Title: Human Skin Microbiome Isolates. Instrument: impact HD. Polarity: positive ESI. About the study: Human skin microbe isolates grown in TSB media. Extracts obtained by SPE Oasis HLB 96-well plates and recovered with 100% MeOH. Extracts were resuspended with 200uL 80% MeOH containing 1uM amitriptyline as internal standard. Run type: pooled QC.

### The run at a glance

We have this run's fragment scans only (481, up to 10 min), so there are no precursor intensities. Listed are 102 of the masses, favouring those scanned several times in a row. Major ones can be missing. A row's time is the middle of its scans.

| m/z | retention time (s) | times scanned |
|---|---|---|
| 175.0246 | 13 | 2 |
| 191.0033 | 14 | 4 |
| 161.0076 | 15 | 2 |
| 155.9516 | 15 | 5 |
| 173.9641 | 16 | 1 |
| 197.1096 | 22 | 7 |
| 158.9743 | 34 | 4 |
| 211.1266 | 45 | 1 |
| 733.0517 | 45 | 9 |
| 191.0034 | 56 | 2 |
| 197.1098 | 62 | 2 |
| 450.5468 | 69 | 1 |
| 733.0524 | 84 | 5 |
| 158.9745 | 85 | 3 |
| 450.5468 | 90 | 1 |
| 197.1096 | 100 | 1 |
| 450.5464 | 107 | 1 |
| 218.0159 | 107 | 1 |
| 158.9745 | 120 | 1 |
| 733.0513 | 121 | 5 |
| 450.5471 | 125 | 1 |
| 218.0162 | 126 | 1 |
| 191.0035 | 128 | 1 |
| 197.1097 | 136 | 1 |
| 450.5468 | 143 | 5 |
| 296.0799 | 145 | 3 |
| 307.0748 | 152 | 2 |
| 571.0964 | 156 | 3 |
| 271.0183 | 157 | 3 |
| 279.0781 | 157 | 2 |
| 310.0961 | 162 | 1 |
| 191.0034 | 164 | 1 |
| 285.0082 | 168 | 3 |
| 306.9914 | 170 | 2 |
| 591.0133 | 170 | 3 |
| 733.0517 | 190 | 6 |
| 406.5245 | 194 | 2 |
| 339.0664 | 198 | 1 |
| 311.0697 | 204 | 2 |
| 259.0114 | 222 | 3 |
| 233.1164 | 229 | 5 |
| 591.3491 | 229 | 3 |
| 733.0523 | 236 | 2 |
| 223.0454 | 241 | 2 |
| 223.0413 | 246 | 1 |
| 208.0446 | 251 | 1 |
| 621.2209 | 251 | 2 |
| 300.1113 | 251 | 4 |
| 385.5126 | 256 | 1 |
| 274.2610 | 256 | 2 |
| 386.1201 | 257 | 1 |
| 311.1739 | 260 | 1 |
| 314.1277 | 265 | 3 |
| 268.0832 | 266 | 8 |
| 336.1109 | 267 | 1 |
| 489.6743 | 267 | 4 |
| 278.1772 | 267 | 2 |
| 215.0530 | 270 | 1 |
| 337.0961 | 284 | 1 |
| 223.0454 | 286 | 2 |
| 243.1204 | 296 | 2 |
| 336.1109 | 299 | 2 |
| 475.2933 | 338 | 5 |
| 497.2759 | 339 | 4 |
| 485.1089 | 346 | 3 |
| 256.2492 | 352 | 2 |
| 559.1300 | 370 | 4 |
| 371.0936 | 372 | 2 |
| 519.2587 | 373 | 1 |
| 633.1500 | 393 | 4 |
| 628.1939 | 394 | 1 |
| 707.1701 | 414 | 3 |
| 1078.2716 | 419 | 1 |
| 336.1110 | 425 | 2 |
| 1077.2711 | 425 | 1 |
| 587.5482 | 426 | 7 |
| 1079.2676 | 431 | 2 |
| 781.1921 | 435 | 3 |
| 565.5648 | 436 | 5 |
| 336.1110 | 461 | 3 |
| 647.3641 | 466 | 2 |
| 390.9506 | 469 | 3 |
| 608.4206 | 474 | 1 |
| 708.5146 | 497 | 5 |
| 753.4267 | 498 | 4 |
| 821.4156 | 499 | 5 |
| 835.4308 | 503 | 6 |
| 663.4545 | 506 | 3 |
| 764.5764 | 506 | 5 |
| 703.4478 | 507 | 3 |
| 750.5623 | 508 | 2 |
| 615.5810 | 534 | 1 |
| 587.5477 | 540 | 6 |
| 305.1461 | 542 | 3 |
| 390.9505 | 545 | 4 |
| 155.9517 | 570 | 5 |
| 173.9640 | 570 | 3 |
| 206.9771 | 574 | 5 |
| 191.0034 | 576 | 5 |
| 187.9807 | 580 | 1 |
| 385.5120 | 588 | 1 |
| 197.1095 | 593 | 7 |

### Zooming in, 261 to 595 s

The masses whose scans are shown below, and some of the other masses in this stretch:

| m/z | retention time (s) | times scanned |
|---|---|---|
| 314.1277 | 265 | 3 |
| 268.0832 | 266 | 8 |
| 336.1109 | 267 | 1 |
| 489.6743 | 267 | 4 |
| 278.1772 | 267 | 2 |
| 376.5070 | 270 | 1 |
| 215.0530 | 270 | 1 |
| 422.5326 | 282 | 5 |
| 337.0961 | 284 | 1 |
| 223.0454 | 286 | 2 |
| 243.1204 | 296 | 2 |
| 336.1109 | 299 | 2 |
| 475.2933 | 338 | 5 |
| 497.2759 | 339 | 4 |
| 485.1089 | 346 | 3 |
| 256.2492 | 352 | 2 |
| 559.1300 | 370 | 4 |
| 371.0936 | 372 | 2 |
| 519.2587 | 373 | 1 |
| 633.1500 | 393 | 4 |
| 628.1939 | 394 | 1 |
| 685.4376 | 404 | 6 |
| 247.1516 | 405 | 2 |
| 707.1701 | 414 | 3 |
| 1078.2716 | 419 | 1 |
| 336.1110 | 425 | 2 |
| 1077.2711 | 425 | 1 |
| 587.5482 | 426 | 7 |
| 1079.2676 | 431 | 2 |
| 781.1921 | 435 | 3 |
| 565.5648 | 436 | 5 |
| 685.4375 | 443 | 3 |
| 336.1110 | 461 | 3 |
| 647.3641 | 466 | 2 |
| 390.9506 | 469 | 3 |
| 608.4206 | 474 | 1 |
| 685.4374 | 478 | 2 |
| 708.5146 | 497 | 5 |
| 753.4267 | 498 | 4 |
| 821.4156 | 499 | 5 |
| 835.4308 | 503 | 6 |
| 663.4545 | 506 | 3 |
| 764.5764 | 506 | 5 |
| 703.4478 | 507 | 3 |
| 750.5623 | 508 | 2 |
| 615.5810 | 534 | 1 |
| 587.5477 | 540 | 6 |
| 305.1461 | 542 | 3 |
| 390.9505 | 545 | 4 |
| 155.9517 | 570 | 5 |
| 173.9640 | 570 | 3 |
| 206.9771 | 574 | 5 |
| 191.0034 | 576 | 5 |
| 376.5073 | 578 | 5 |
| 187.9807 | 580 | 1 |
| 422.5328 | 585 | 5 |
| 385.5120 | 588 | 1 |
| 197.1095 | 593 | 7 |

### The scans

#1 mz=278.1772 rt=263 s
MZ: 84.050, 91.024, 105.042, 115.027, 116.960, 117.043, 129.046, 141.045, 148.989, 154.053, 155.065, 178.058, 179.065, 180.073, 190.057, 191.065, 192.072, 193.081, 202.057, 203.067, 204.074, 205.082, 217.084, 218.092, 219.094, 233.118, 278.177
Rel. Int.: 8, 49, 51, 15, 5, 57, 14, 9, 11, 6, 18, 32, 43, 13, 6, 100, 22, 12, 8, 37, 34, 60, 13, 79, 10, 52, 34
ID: Precursor loses C2H7N to 233.118.

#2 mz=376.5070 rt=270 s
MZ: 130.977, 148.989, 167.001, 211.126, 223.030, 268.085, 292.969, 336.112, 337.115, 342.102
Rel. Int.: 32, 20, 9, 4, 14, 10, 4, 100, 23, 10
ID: Reads as inorganic or metal-containing ion. A better scan would help confirm this. Estimated probability 0.78.

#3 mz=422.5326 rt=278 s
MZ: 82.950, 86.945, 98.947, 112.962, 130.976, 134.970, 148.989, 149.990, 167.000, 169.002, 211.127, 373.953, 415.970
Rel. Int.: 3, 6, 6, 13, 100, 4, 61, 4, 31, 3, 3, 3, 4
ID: Reads as inorganic or metal-containing ion. Estimated probability 0.80.

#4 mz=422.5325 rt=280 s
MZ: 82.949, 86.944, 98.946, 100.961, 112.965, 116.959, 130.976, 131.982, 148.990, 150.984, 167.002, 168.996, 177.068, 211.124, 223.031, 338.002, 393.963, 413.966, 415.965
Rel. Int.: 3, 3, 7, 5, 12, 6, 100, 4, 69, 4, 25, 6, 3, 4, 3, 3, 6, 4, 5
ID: Reads as inorganic or metal-containing ion. Estimated probability 0.80.

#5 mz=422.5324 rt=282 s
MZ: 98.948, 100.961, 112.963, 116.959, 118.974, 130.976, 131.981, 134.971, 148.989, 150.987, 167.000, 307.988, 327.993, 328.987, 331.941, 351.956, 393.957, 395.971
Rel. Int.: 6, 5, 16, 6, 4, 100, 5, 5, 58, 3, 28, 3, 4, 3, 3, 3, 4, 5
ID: Reads as inorganic or metal-containing ion. Estimated probability 0.80.

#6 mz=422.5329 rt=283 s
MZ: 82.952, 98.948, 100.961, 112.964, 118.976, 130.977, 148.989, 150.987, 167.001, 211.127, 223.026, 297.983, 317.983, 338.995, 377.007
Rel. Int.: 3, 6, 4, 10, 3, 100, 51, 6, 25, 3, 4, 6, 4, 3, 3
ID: Reads as inorganic or metal-containing ion. Estimated probability 0.80.

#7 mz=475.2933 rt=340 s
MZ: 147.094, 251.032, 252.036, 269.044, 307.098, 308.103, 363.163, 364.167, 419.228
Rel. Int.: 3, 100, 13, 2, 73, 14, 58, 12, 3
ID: Tentative composition C26H35N8O+. This ion alone may not settle the call. Some main peaks are unassigned, so the spectrum may be mixed.

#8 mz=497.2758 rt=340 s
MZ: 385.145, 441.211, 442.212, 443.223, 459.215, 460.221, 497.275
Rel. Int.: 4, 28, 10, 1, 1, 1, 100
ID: Tentative composition C26H34N8NaO+. A better scan would help confirm this. Estimated probability 0.78.
Peaks:
497.275 precursor
441.211 C22H26N8NaO+ (loss of C4H8)

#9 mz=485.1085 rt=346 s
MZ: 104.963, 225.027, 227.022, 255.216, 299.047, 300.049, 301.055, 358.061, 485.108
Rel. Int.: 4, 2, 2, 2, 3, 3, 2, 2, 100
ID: Reads as siloxane background ion. A better scan would help confirm this. Estimated probability 0.93.

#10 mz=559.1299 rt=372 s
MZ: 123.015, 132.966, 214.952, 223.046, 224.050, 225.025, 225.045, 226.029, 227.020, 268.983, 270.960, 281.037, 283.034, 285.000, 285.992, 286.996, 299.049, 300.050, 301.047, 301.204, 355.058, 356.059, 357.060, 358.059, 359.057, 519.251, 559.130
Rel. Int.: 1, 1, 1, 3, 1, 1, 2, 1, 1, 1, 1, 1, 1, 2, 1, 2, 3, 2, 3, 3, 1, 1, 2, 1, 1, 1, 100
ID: Tentative composition C26H25ClN6NaO3S+. A better scan would help confirm this. Estimated probability 0.69.
Peaks:
559.130 precursor
285.992 C10H6ClN5NaS+
225.025 C10H10ClN2S+
223.046 C6H9ClN6Na+
132.966 C2H3ClNaO3+
Possible structures for C26H25ClN6O3S [M+Na]+ (probability):
N#CCCN(C1CCCC1)S(=O)(=O)c1ccc(Nc2ncc3c(n2)-c2ccc(Cl)cc2NC(=O)C3)cc1: 0.08
[C-]#[N+]CCN(C1CCCC1)S(=O)(=O)c1ccc(Nc2ncc3c(n2)-c2ccc(Cl)cc2NC(=O)C3)cc1: 0.03
something else: 0.89

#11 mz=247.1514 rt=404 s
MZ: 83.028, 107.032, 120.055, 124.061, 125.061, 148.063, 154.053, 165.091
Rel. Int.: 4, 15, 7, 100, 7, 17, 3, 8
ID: Not annotated.

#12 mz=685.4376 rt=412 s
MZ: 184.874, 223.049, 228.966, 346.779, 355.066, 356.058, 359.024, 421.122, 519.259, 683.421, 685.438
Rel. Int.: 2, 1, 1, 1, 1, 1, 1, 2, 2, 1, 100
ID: Ion formula C42H63NaO4P+; adduct and structure open. This ion alone may not settle the call.

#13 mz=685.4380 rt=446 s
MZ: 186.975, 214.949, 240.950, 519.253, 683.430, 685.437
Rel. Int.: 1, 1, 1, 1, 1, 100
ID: Tentative composition C42H63NaO4P+. This ion alone may not settle the call.

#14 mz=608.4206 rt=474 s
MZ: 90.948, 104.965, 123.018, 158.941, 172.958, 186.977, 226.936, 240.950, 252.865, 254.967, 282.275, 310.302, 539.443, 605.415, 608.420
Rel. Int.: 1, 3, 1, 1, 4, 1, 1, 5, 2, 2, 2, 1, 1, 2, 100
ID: Tentative composition C31H64NO6P2+. A better scan would help confirm this.

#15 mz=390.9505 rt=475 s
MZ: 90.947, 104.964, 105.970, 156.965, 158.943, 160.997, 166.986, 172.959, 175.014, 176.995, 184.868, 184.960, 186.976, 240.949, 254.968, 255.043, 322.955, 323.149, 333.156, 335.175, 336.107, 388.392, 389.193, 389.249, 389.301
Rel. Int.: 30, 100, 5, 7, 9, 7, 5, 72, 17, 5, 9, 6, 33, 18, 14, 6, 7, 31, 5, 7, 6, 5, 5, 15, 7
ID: Reads as inorganic or metal-containing ion. Estimated probability 0.80.

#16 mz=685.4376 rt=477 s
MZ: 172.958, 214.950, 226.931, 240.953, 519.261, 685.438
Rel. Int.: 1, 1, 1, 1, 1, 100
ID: Ion formula C42H63NaO4P+; adduct and structure open. This ion alone may not settle the call.

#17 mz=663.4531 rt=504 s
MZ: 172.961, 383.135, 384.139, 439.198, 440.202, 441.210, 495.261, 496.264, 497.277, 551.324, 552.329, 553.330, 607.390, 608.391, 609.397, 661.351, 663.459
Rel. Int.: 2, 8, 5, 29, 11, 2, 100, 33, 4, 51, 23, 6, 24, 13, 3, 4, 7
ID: Tentative composition C42H64O4P+. A better scan would help confirm this.

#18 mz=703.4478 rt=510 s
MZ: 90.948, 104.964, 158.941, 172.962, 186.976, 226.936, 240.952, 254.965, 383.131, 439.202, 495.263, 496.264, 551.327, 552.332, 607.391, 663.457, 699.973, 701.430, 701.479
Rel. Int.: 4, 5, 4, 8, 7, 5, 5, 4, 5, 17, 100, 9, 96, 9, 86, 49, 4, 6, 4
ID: Tentative composition C42H65NaO5P+. Estimated probability 0.87.
Peaks:
495.263 C28H41NaO4P+
439.202 C24H33NaO4P+
186.976 C4H5NaO5P+
172.962 C3H3NaO5P+

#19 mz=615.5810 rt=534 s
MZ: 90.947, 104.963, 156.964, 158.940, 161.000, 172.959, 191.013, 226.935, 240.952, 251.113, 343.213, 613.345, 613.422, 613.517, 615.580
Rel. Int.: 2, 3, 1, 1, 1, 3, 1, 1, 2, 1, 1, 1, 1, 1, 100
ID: Reads as inorganic or metal-containing ion. Estimated probability 0.80.

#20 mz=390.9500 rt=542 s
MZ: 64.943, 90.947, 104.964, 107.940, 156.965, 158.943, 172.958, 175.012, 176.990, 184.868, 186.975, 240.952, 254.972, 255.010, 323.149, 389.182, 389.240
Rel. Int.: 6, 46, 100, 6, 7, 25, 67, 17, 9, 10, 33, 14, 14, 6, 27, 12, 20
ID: Reads as inorganic or metal-containing ion. Estimated probability 0.80.

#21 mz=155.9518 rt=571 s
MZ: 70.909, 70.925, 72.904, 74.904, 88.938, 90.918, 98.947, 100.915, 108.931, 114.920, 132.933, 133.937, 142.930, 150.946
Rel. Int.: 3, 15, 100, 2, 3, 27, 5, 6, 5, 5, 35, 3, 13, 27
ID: Reads as inorganic or metal-containing ion. Estimated probability 0.80.

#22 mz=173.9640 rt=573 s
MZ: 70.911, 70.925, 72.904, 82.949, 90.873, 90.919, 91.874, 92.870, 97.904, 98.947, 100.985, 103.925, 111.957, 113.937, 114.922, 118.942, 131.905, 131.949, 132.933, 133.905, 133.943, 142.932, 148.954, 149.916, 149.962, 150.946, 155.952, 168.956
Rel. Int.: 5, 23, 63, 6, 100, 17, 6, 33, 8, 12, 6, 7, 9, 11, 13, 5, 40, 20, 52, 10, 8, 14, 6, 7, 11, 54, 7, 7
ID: Reads as inorganic or metal-containing ion. Estimated probability 0.80.

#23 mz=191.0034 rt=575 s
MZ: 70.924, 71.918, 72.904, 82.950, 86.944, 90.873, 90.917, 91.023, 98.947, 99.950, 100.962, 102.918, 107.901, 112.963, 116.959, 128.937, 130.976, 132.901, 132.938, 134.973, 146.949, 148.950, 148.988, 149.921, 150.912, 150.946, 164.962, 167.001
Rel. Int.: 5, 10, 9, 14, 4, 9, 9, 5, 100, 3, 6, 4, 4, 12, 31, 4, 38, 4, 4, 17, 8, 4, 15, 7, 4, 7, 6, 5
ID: Reads as inorganic or metal-containing ion. Estimated probability 0.80.

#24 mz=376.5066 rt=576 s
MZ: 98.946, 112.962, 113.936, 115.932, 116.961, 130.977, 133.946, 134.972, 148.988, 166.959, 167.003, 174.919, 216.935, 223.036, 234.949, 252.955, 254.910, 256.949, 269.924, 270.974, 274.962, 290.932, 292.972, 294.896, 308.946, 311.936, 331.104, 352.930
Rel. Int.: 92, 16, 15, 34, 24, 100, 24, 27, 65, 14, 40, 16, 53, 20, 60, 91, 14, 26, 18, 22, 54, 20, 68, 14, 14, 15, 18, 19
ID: Reads as inorganic or metal-containing ion. Estimated probability 0.80.

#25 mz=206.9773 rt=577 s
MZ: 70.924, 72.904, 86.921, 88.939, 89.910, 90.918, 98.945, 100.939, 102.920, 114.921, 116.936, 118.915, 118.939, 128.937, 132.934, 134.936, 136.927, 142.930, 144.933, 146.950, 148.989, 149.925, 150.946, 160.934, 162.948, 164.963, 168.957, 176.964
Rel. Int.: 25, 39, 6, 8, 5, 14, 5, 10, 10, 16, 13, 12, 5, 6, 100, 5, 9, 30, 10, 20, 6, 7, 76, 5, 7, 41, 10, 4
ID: Reads as inorganic or metal-containing ion. Estimated probability 0.80.

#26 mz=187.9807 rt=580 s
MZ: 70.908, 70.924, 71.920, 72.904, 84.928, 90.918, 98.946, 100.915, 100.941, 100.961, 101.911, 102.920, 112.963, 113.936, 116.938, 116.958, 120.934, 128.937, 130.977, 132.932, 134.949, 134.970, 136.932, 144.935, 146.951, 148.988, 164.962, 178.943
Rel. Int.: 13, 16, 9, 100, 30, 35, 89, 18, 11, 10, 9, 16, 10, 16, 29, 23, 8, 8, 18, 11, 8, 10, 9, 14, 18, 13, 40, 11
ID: Reads as inorganic or metal-containing ion. Estimated probability 0.80.

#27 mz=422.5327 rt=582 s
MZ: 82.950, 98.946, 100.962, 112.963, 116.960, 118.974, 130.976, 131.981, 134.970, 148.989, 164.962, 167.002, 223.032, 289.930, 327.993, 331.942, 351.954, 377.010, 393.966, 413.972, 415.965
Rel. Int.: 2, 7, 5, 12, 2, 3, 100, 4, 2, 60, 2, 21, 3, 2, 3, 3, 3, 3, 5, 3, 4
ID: Reads as inorganic or metal-containing ion. Estimated probability 0.80.

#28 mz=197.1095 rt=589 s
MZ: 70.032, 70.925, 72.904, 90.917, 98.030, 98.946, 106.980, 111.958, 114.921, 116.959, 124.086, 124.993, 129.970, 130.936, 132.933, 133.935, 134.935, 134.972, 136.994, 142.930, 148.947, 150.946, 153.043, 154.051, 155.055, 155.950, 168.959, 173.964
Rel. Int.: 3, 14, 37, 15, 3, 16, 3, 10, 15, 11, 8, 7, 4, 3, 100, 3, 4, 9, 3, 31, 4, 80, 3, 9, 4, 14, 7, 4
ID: Reads as inorganic or metal-containing ion. A better scan would help confirm this. Estimated probability 0.78.

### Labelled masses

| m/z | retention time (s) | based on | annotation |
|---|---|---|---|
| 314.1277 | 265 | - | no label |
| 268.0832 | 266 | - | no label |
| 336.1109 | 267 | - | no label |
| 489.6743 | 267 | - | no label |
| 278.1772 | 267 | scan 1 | no label |
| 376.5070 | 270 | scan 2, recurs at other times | probably an inorganic or metal-containing ion (perhaps background, or a peak's tail) |
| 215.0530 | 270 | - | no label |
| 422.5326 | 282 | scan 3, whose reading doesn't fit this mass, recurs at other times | no label (perhaps background, or a peak's tail) |
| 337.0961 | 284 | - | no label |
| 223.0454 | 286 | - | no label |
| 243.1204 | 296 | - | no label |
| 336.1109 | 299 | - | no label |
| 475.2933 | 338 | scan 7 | tentatively C26H35N8O+ (the spectrum may be mixed) |
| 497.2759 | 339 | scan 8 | tentatively C26H34N8NaO+ |
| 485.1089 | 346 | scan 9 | probably a siloxane background ion |
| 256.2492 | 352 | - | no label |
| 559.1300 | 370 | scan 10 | tentatively C26H25ClN6NaO3S+ |
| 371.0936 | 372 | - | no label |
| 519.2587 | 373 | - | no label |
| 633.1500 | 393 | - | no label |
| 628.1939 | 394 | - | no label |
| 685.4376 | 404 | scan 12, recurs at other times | probably C42H63NaO4P+ (perhaps background, or a peak's tail) |
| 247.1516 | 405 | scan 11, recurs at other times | no label (perhaps background, or a peak's tail) |
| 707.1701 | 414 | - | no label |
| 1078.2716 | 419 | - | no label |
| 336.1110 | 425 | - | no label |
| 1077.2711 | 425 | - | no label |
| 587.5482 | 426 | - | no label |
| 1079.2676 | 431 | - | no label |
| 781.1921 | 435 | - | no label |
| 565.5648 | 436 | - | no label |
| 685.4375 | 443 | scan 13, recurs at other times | tentatively C42H63NaO4P+ (perhaps background, or a peak's tail) |
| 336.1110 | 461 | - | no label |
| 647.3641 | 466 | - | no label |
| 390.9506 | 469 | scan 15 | probably an inorganic or metal-containing ion |
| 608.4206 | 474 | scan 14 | tentatively C31H64NO6P2+ |
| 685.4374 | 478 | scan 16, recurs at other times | probably C42H63NaO4P+ (perhaps background, or a peak's tail) |
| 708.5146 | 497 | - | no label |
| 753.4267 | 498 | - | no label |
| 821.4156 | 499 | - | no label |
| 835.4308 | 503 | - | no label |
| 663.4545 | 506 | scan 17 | tentatively C42H64O4P+ |
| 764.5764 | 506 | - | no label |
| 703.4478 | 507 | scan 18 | tentatively C42H65NaO5P+ |
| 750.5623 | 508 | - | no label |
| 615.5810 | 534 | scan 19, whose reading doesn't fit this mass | no label |
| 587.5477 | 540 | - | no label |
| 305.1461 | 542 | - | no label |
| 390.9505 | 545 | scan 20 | probably an inorganic or metal-containing ion |
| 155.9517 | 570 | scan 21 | probably an inorganic or metal-containing ion |
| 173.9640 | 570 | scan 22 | probably an inorganic or metal-containing ion |
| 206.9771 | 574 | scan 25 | probably an inorganic or metal-containing ion |
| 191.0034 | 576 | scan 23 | probably an inorganic or metal-containing ion |
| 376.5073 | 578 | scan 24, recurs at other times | probably an inorganic or metal-containing ion (perhaps background, or a peak's tail) |
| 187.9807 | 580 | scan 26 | probably an inorganic or metal-containing ion |
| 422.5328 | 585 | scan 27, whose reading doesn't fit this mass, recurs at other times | no label (perhaps background, or a peak's tail) |
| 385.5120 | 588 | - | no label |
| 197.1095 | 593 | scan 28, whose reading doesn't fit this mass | no label |